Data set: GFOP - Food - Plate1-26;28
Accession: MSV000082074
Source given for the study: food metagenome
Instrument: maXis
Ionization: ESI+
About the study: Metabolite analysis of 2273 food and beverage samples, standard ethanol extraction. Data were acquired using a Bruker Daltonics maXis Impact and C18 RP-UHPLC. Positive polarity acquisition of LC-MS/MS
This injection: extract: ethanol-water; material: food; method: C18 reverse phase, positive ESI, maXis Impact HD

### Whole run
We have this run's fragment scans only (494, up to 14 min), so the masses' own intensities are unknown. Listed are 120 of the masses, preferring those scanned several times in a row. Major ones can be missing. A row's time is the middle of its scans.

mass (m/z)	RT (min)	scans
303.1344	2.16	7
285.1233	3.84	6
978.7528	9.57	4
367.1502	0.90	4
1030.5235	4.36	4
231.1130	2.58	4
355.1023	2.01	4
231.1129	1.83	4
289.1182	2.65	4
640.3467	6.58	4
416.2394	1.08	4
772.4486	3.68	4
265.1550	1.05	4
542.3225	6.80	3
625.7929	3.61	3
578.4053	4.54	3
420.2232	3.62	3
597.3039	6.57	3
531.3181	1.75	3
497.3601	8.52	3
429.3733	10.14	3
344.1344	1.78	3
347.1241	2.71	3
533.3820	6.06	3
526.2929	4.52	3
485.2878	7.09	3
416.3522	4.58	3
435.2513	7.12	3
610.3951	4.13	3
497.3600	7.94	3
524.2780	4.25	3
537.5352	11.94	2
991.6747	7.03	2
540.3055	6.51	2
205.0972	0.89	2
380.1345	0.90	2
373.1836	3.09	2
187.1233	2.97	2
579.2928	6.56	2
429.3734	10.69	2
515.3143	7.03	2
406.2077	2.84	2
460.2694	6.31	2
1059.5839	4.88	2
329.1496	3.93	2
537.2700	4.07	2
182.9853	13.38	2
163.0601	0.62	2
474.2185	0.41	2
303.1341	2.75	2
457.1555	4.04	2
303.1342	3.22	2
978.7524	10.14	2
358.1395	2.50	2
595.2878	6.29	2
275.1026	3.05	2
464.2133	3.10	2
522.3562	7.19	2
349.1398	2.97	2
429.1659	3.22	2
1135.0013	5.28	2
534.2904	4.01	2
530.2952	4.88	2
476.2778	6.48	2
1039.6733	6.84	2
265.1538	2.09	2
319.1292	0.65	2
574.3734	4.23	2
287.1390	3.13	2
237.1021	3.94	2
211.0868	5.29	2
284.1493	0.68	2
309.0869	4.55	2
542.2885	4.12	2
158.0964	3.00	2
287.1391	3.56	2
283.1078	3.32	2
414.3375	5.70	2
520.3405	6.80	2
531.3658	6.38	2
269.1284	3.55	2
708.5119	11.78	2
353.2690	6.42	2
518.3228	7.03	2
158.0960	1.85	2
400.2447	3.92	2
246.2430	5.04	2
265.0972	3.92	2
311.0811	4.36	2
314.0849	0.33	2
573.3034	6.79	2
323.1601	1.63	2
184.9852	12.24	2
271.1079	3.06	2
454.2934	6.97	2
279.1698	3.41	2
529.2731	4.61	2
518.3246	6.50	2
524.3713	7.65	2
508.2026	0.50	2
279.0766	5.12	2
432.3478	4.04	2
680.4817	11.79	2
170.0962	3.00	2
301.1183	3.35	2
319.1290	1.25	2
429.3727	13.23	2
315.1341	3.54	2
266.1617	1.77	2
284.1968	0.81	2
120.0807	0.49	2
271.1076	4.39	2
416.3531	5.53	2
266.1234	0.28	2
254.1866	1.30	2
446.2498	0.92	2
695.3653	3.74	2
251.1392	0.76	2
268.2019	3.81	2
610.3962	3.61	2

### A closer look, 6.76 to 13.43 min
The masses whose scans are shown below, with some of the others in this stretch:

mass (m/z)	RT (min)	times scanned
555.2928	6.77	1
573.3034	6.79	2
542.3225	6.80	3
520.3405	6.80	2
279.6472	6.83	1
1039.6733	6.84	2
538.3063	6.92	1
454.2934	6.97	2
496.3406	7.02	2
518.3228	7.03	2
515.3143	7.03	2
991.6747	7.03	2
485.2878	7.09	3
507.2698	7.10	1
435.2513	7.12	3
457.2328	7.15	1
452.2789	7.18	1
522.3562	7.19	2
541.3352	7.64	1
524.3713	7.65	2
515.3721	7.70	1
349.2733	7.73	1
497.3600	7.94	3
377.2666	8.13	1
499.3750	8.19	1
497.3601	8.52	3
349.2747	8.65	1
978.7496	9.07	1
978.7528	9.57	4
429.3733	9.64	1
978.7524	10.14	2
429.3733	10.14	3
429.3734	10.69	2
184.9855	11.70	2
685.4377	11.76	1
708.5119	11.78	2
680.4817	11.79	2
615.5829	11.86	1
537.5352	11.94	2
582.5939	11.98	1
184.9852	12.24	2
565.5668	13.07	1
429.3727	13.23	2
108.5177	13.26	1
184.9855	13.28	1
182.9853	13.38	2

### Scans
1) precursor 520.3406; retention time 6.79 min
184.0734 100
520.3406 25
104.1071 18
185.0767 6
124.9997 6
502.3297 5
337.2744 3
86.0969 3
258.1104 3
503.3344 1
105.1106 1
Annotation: Level 3: LPC 18:2 | C26H50NO7P | [M+H]+. The chain is known only by its carbons and double bonds.
Annotated peaks: 520.3406: C26H51NO7P+ precursor; 502.3297: C26H49NO6P+; 184.0734: C5H15NO4P+; 124.9997: C2H6O4P+; 104.1071: C5H14NO+

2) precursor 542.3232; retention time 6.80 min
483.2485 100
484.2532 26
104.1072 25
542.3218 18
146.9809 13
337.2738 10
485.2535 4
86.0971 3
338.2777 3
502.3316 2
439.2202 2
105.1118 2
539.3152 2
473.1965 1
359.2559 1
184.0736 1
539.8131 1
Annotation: Elutes with scan 1, and the two masses fit one molecule, C26H50NO7P, as [M+H]+ there and [M+Na]+ here. That would make the ion C26H50NNaO7P+.
Annotated peaks: 542.3218: C26H50NNaO7P+ precursor; 483.2485: C23H41NaO7P+; 337.2738: C21H37O3+; 146.9809: C2H5NaO4P+; 104.1072: C5H14NO+

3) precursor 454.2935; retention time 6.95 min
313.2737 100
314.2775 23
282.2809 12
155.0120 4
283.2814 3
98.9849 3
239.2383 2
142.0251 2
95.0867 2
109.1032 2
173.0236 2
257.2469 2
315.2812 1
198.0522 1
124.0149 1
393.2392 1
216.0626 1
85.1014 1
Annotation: [M+H]+ of LPE 16:0, C21H44NO7P (rule-based lipid annotation).
Annotated peaks: 313.2737: C19H37O3+

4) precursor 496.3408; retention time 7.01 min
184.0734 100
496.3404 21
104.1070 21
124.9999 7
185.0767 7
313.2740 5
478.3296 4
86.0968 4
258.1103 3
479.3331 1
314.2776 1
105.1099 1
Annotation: Lipid: LPC 16:0 (C24H50NO7P, [M+H]+).
Annotated peaks: 496.3404: C24H51NO7P+ precursor; 478.3296: C24H49NO6P+; 313.2740: C19H37O3+; 184.0734: C5H15NO4P+; 124.9999: C2H6O4P+; 104.1070: C5H14NO+

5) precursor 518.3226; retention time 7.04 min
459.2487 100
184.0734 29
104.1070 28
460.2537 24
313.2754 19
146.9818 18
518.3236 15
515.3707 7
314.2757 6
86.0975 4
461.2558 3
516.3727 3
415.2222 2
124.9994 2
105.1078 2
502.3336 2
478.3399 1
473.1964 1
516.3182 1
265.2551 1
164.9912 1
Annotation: Comes out with scan 4, and the two masses fit one molecule, C24H50NO7P, as [M+H]+ there and [M+Na]+ here. C24H50NO7P, [M+Na]+: LPC 16:0 or an isomer (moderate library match).
Annotated peaks: 459.2487: C21H41NaO7P+; 415.2222: C19H37NaO6P+; 313.2754: C22H35N+•; 146.9818: C2H5NaO4P+; 104.1070: C5H14NO+

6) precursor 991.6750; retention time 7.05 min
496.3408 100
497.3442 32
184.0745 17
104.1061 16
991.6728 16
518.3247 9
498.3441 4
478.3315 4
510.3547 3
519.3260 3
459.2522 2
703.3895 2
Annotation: Elutes with scan 4, and the two masses fit one molecule, C24H50NO7P, as [M+H]+ there and [2M+H]+ here. That would make the ion C48H101N2O14P2+.
Annotated peaks: 991.6728: C48H101N2O14P2+ precursor; 104.1061: C5H14NO+

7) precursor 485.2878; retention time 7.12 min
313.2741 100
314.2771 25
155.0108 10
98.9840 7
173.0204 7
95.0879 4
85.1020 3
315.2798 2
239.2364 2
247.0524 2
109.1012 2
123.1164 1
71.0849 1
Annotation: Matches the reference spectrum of LPG 16:0: C22H45O9P, ion [M+H]+. The spectrum gives chain length, not branching or attachment site.
Annotated peaks: 313.2741: C19H37O3+; 239.2364: C16H31O+; 173.0204: C3H10O6P+; 155.0108: C3H8O5P+; 109.1012: C8H13+

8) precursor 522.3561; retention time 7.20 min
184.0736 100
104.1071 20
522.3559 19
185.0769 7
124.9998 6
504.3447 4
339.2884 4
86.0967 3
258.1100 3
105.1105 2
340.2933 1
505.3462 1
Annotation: Fragments are those of a lysophosphatidylcholine. Mass fits LPC 18:1, C26H52NO7P, as [M+H]+. Double-bond position and branching are not determined.
Annotated peaks: 522.3559: C26H53NO7P+ precursor; 184.0736: C5H15NO4P+; 124.9998: C2H6O4P+; 104.1071: C5H14NO+

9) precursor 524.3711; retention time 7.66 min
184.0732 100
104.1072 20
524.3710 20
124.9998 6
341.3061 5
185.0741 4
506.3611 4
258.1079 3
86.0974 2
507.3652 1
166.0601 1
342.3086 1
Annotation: Fragments are those of a lysophosphatidylcholine. Mass fits LPC 18:0, C26H54NO7P, as [M+H]+. The spectrum gives chain length, not branching or attachment site.
Annotated peaks: 524.3710: C26H55NO7P+ precursor; 184.0732: C5H15NO4P+; 124.9998: C2H6O4P+; 104.1072: C5H14NO+

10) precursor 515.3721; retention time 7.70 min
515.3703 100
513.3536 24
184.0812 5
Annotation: Best ion formula, uncertain: C32H51O5+. A better scan would help confirm this.

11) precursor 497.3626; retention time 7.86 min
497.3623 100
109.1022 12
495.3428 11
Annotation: Best ion formula, uncertain: C32H49O4+. This ion alone may not settle the call.

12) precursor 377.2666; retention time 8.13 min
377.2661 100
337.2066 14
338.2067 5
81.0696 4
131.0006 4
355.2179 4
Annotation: Best ion formula, uncertain: C21H38NaO4+. A better scan would help confirm this.

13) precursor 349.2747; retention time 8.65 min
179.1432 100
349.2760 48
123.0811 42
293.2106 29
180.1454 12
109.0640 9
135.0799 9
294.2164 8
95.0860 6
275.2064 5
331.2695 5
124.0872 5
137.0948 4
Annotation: [M+H]+ of C22H36O3; a weak lead is 12,15-Epoxy-13,14-dimethyleicosa-10,12,14-trienoic acid, CCCCCc1oc(C=CCCCCCCCCC(=O)O)c(C)c1C or something close to it. (p = 0.51).
Candidates for C22H36O3 [M+H]+, with the chance of each: 12,15-Epoxy-13,14-dimethyleicosa-10,12,14-trienoic acid, CCCCCc1oc(C=CCCCCCCCCC(=O)O)c(C)c1C 0.31; 10-(4-octylfuran-3-yl)dec-8-enoic acid, CCCCCCCCc1cocc1CC=CCCCCCCC(=O)O 0.04; something else 0.65
Annotated peaks: 349.2760: C22H37O3+ precursor; 293.2106: C18H29O3+; 179.1432: C12H19O+; 135.0799: C9H11O+; 123.0811: C8H11O+; 109.0640: C7H9O+; 95.0860: C7H11+

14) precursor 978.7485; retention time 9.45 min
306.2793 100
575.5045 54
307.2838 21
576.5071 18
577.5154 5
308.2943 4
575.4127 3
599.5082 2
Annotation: Likely formula C57H104NO9P ([M+H]+, ion C57H105NO9P+). (p = 0.99). Likely class: Glycerophospholipids.
Candidates for C57H104NO9P [M+H]+, with the chance of each: CCCCCC=CCC=CCCCCCCCC(=O)NCCOP(=O)(O)OCC(COC(=O)CCCCCCCCCCCCCCC)OC(=O)CCCCCCCC=CCC=CCCCCC 0.45; CCCCCC=CCC=CCCCCCCCC(=O)NCCOP(=O)(O)OCC(COC(=O)CCCCCCCC=CCC=CCCCCC)OC(=O)CCCCCCCCCCCCCCC 0.25; something else 0.30
Annotated peaks: 575.5045: C37H67O4+; 306.2793: C20H36NO+

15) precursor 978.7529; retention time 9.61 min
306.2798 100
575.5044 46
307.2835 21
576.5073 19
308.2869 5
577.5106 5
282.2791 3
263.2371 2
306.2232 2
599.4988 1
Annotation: Likely formula C57H104NO9P ([M+H]+, ion C57H105NO9P+). (p = 0.99).
Candidates for C57H104NO9P [M+H]+, with the chance of each: CCCCCC=CCC=CCCCCCCCC(=O)NCCOP(=O)(O)OCC(COC(=O)CCCCCCCCCCCCCCC)OC(=O)CCCCCCCC=CCC=CCCCCC 0.45; CCCCCC=CCC=CCCCCCCCC(=O)NCCOP(=O)(O)OCC(COC(=O)CCCCCCCC=CCC=CCCCCC)OC(=O)CCCCCCCCCCCCCCC 0.25; something else 0.30
Annotated peaks: 575.5044: C37H67O4+; 306.2798: C20H36NO+

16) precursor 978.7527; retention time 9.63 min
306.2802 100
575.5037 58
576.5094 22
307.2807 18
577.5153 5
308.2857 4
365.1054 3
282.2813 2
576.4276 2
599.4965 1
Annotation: Likely formula C57H104NO9P ([M+H]+, ion C57H105NO9P+).

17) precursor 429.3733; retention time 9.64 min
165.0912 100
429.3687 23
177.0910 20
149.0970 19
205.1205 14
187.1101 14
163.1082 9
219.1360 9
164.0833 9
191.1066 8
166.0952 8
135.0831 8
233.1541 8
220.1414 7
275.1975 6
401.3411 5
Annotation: Ion formula C29H49O2+; adduct and structure open. (p = 0.94). Likely class: Prenol lipids. A better scan would help confirm this.
Annotated peaks: 429.3687: C29H49O2+ precursor; 401.3411: C27H45O2+; 233.1541: C15H21O2+; 191.1066: C12H15O2+; 177.0910: C11H13O2+; 165.0912: C10H13O2+

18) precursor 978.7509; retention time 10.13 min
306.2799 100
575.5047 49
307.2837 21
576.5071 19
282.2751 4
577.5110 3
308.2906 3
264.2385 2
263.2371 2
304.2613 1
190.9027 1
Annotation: Likely formula C57H104NO9P ([M+H]+, ion C57H105NO9P+). (p = 0.99).
Candidates for C57H104NO9P [M+H]+, with the chance of each: CCCCCC=CCC=CCCCCCCCC(=O)NCCOP(=O)(O)OCC(COC(=O)CCCCCCCCCCCCCCC)OC(=O)CCCCCCCC=CCC=CCCCCC 0.45; CCCCCC=CCC=CCCCCCCCC(=O)NCCOP(=O)(O)OCC(COC(=O)CCCCCCCC=CCC=CCCCCC)OC(=O)CCCCCCCCCCCCCCC 0.25; something else 0.30
Annotated peaks: 575.5047: C37H67O4+; 306.2799: C20H36NO+

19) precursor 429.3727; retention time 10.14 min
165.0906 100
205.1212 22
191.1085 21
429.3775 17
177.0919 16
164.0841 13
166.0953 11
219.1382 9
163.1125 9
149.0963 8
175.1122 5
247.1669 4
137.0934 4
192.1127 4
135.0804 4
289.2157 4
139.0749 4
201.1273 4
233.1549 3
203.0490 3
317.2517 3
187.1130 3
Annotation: Ion formula C29H49O2+; adduct and structure open. (p = 0.98).
Candidates for C29H48O2 [M+H]+, with the chance of each: Cc1c(C)c2c(c(C)c1O)CCC(C)(C=CCC(C)CCCC(C)CCCC(C)C)O2 0.26; something else 0.74
Annotated peaks: 429.3775: C29H49O2+ precursor; 219.1382: C14H19O2+; 175.1122: C12H15O+; 165.0906: C10H13O2+; 163.1125: C11H15O+; 149.0963: C10H13O+

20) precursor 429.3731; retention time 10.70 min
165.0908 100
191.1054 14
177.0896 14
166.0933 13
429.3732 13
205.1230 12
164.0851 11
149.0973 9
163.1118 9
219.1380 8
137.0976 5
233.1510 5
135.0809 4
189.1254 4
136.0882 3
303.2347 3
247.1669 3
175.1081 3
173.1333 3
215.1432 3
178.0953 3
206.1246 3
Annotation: Ion formula C29H49O2+; adduct and structure open. A better scan would help confirm this. (p = 0.96).
Candidates for C29H48O2 [M+H]+, with the chance of each: Cc1c(C)c2c(c(C)c1O)CCC(C)(C=CCC(C)CCCC(C)CCCC(C)C)O2 0.23; something else 0.77
Annotated peaks: 429.3732: C29H49O2+ precursor; 219.1380: C14H19O2+; 205.1230: C13H17O2+; 165.0908: C10H13O2+; 163.1118: C11H15O+; 135.0809: C9H11O+

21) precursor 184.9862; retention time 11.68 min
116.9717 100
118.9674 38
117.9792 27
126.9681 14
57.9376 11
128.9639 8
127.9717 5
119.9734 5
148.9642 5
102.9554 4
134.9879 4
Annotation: Likely inorganic or metal-containing ion. (p = 0.80)

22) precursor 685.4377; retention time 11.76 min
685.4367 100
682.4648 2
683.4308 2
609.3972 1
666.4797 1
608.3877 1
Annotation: Best ion formula, uncertain: C42H63NaO4P+. This ion alone may not settle the call.

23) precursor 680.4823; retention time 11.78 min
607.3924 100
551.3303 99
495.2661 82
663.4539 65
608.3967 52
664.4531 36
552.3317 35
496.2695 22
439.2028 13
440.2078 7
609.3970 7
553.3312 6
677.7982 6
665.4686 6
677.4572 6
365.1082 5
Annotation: [M+NH4]+ of C42H63O4P, probably Tris(2,4-di-tert-butylphenyl)phosphate, CC(C)(C)c1ccc(OP(=O)(Oc2ccc(C(C)(C)C)cc2C(C)(C)C)Oc2ccc(C(C)(C)C)cc2C(C)(C)C)c(C(C)(C)C)c1. (p = 0.80).
Candidates for C42H63O4P [M+NH4]+, with the chance of each: Tris(2,4-di-tert-butylphenyl)phosphate, CC(C)(C)c1ccc(OP(=O)(Oc2ccc(C(C)(C)C)cc2C(C)(C)C)Oc2ccc(C(C)(C)C)cc2C(C)(C)C)c(C(C)(C)C)c1 0.80; something else 0.20
Annotated peaks: 663.4539: C42H64O4P+; 608.3967: C38H57O4P+•; 607.3924: C38H56O4P+; 495.2661: C30H40O4P+; 439.2028: C26H32O4P+

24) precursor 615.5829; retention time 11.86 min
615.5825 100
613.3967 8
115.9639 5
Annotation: Best ion formula, uncertain: C38H76N2NaO2+. This ion alone may not settle the call.

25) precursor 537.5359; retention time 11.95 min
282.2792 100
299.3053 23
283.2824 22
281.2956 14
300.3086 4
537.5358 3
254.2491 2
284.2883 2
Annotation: [M+H]+ of C34H68N2O2; a weak lead is N-[2-(hexadecanoylamino)ethyl]hexadecanamide, CCCCCCCCCCCCCCCC(=O)NCCNC(=O)CCCCCCCCCCCCCCC or something close to it. (p = 0.68).
Annotated peaks: 537.5358: C34H69N2O2+ precursor; 299.3053: C18H39N2O+; 282.2792: C18H36NO+; 281.2956: C18H37N2+

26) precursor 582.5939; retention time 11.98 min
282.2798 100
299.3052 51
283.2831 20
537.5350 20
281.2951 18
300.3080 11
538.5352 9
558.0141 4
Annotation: [M+NH4]+ of C36H72N2O2; probably N-[2-(hexadecanoylamino)ethyl]octadecanamide, CCCCCCCCCCCCCCCCCC(=O)NCCNC(=O)CCCCCCCCCCCCCCC or a near isomer. (p = 0.71).
Annotated peaks: 537.5350: C34H69N2O2+; 299.3052: C18H39N2O+; 282.2798: C18H36NO+; 281.2951: C18H37N2+

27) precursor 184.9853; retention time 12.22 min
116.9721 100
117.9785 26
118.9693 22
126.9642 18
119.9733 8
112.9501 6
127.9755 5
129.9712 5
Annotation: Likely inorganic or metal-containing ion. (p = 0.80)

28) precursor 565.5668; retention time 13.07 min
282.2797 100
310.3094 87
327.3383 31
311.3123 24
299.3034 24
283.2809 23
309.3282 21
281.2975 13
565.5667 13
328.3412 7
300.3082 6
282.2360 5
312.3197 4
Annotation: Best ion formula, uncertain: C36H73N2O2+. The call may need more than this one scan. (p = 0.83).
Candidates for C36H72N2O2 [M+H]+, with the chance of each: N-[2-(hexadecanoylamino)ethyl]octadecanamide, CCCCCCCCCCCCCCCCCC(=O)NCCNC(=O)CCCCCCCCCCCCCCC 0.11; CCCCCCCCCCCCCCCC(=O)NCCN(CC)C(=O)CCCCCCCCCCCCCCC (in silico) 0.05; something else 0.84
Annotated peaks: 565.5667: C36H73N2O2+ precursor; 310.3094: C20H40NO+; 282.2797: C18H36NO+

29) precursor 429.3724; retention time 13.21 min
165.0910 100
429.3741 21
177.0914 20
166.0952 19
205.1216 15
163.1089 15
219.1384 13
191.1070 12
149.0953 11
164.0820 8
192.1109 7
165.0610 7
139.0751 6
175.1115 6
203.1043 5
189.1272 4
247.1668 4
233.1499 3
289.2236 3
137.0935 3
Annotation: Ion formula C29H49O2+; adduct and structure open. (p = 0.98). Likely class: Prenol lipids.
Candidates for C29H48O2 [M+H]+, with the chance of each: Cc1c(C)c2c(c(C)c1O)CCC(C)(C=CCC(C)CCCC(C)CCCC(C)C)O2 0.26; something else 0.74
Annotated peaks: 429.3741: C29H49O2+ precursor; 219.1384: C14H19O2+; 205.1216: C13H17O2+; 191.1070: C12H15O2+; 177.0914: C11H13O2+; 175.1115: C12H15O+; 165.0910: C10H13O2+; 149.0953: C10H13O+; 139.0751: C8H11O2+

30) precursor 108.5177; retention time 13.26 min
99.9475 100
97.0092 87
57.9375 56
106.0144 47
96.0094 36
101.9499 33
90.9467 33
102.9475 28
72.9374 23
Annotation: Likely inorganic or metal-containing ion. A better scan would help confirm this. (p = 0.78)

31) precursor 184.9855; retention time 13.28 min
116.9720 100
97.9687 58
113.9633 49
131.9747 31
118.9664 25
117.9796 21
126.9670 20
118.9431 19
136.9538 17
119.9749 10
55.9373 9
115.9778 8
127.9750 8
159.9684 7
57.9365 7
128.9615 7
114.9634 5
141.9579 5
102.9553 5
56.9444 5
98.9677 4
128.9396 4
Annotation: Likely inorganic or metal-containing ion. A better scan would help confirm this. (p = 0.78)

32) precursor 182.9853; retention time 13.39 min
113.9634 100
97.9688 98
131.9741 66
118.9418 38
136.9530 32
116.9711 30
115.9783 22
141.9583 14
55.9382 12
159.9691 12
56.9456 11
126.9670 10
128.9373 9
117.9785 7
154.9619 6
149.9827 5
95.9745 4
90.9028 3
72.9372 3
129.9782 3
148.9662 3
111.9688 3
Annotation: Likely inorganic or metal-containing ion. (p = 0.80)

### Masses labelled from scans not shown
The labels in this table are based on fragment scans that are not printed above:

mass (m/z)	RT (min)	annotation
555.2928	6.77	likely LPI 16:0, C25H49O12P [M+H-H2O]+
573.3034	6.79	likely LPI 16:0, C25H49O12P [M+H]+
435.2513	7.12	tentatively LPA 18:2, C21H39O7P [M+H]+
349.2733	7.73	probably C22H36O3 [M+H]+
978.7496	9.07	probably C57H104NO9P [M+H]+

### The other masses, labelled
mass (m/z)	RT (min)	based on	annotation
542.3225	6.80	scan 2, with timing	probably [M+Na]+ of the molecule that gives 520.3405 (LPC 18:2)
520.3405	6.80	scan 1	LPC 18:2, C26H50NO7P [M+H]+
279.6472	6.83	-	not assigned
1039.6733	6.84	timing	probably [2M+H]+ of the molecule that gives 520.3405 (LPC 18:2)
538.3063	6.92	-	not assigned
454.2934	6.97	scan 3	LPE 16:0, C21H44NO7P [M+H]+
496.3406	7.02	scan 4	LPC 16:0, C24H50NO7P [M+H]+
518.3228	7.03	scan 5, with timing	probably [M+Na]+ of the molecule that gives 496.3406 (LPC 16:0)
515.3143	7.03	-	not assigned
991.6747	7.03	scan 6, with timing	probably [2M+H]+ of the molecule that gives 496.3406 (LPC 16:0)
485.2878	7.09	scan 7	putatively LPG 16:0, C22H45O9P [M+H]+
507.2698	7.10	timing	probably [M+Na]+ of the molecule that gives 485.2878 (putatively LPG 16:0)
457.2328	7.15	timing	probably [M+Na]+ of the molecule that gives 435.2513 (tentatively LPA 18:2)
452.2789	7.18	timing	probably [M+NH4]+ of the molecule that gives 435.2513 (tentatively LPA 18:2)
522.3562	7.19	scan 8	LPC 18:1, C26H52NO7P [M+H]+
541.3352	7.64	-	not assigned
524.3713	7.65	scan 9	LPC 18:0, C26H54NO7P [M+H]+
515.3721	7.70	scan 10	tentatively C32H51O5+
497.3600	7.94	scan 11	tentatively C32H49O4+
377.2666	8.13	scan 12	tentatively C21H38NaO4+
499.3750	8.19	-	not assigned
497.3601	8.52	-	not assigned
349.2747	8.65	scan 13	tentatively 12,15-Epoxy-13,14-dimethyleicosa-10,12,14-trienoic acid or an isomer, C22H36O3 [M+H]+
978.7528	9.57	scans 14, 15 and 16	probably C57H104NO9P [M+H]+
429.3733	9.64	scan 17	probably C29H49O2+
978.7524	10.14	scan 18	probably C57H104NO9P [M+H]+
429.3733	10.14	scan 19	C29H49O2+
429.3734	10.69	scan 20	probably C29H49O2+
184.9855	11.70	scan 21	probably an inorganic or metal-containing ion
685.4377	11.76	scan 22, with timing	probably [M+Na]+ of the molecule that gives 680.4817 (likely Tris(2,4-di-tert-butylphenyl)phosphate), usually a lab contaminant
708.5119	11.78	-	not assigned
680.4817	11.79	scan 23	likely Tris(2,4-di-tert-butylphenyl)phosphate, C42H63O4P [M+NH4]+, usually a lab contaminant
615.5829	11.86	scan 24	tentatively C38H76N2NaO2+
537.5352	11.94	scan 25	tentatively N-[2-(hexadecanoylamino)ethyl]hexadecanamide or an isomer, C34H68N2O2 [M+H]+, usually a lab contaminant
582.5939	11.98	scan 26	likely N-[2-(hexadecanoylamino)ethyl]octadecanamide or an isomer, C36H72N2O2 [M+NH4]+, usually a lab contaminant
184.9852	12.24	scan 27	probably an inorganic or metal-containing ion
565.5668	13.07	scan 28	tentatively C36H73N2O2+
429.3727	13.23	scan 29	C29H49O2+
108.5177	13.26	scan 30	probably an inorganic or metal-containing ion
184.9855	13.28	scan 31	probably an inorganic or metal-containing ion
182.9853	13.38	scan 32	probably an inorganic or metal-containing ion

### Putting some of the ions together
- At 6.80 min, 3 masses probably come from one molecule, LPC 18:2 (C26H50NO7P): 520.3405 [M+H]+, 542.3225 [M+Na]+ and 1039.6733 [2M+H]+.
- At 7.02 min, 3 masses probably come from one molecule, LPC 16:0 (C24H50NO7P): 496.3406 [M+H]+, 518.3228 [M+Na]+ and 991.6747 [2M+H]+.
- At 7.09 min, 2 masses probably come from one molecule, putatively LPG 16:0 (C22H45O9P): 485.2878 [M+H]+ and 507.2698 [M+Na]+.
- At 7.12 min, 3 masses probably come from one molecule, tentatively LPA 18:2 (C21H39O7P): 435.2513 [M+H]+, 457.2328 [M+Na]+ and 452.2789 [M+NH4]+.
- At 11.79 min, 2 masses probably come from one molecule, likely Tris(2,4-di-tert-butylphenyl)phosphate (C42H63O4P), usually a lab contaminant: 680.4817 [M+NH4]+ and 685.4377 [M+Na]+.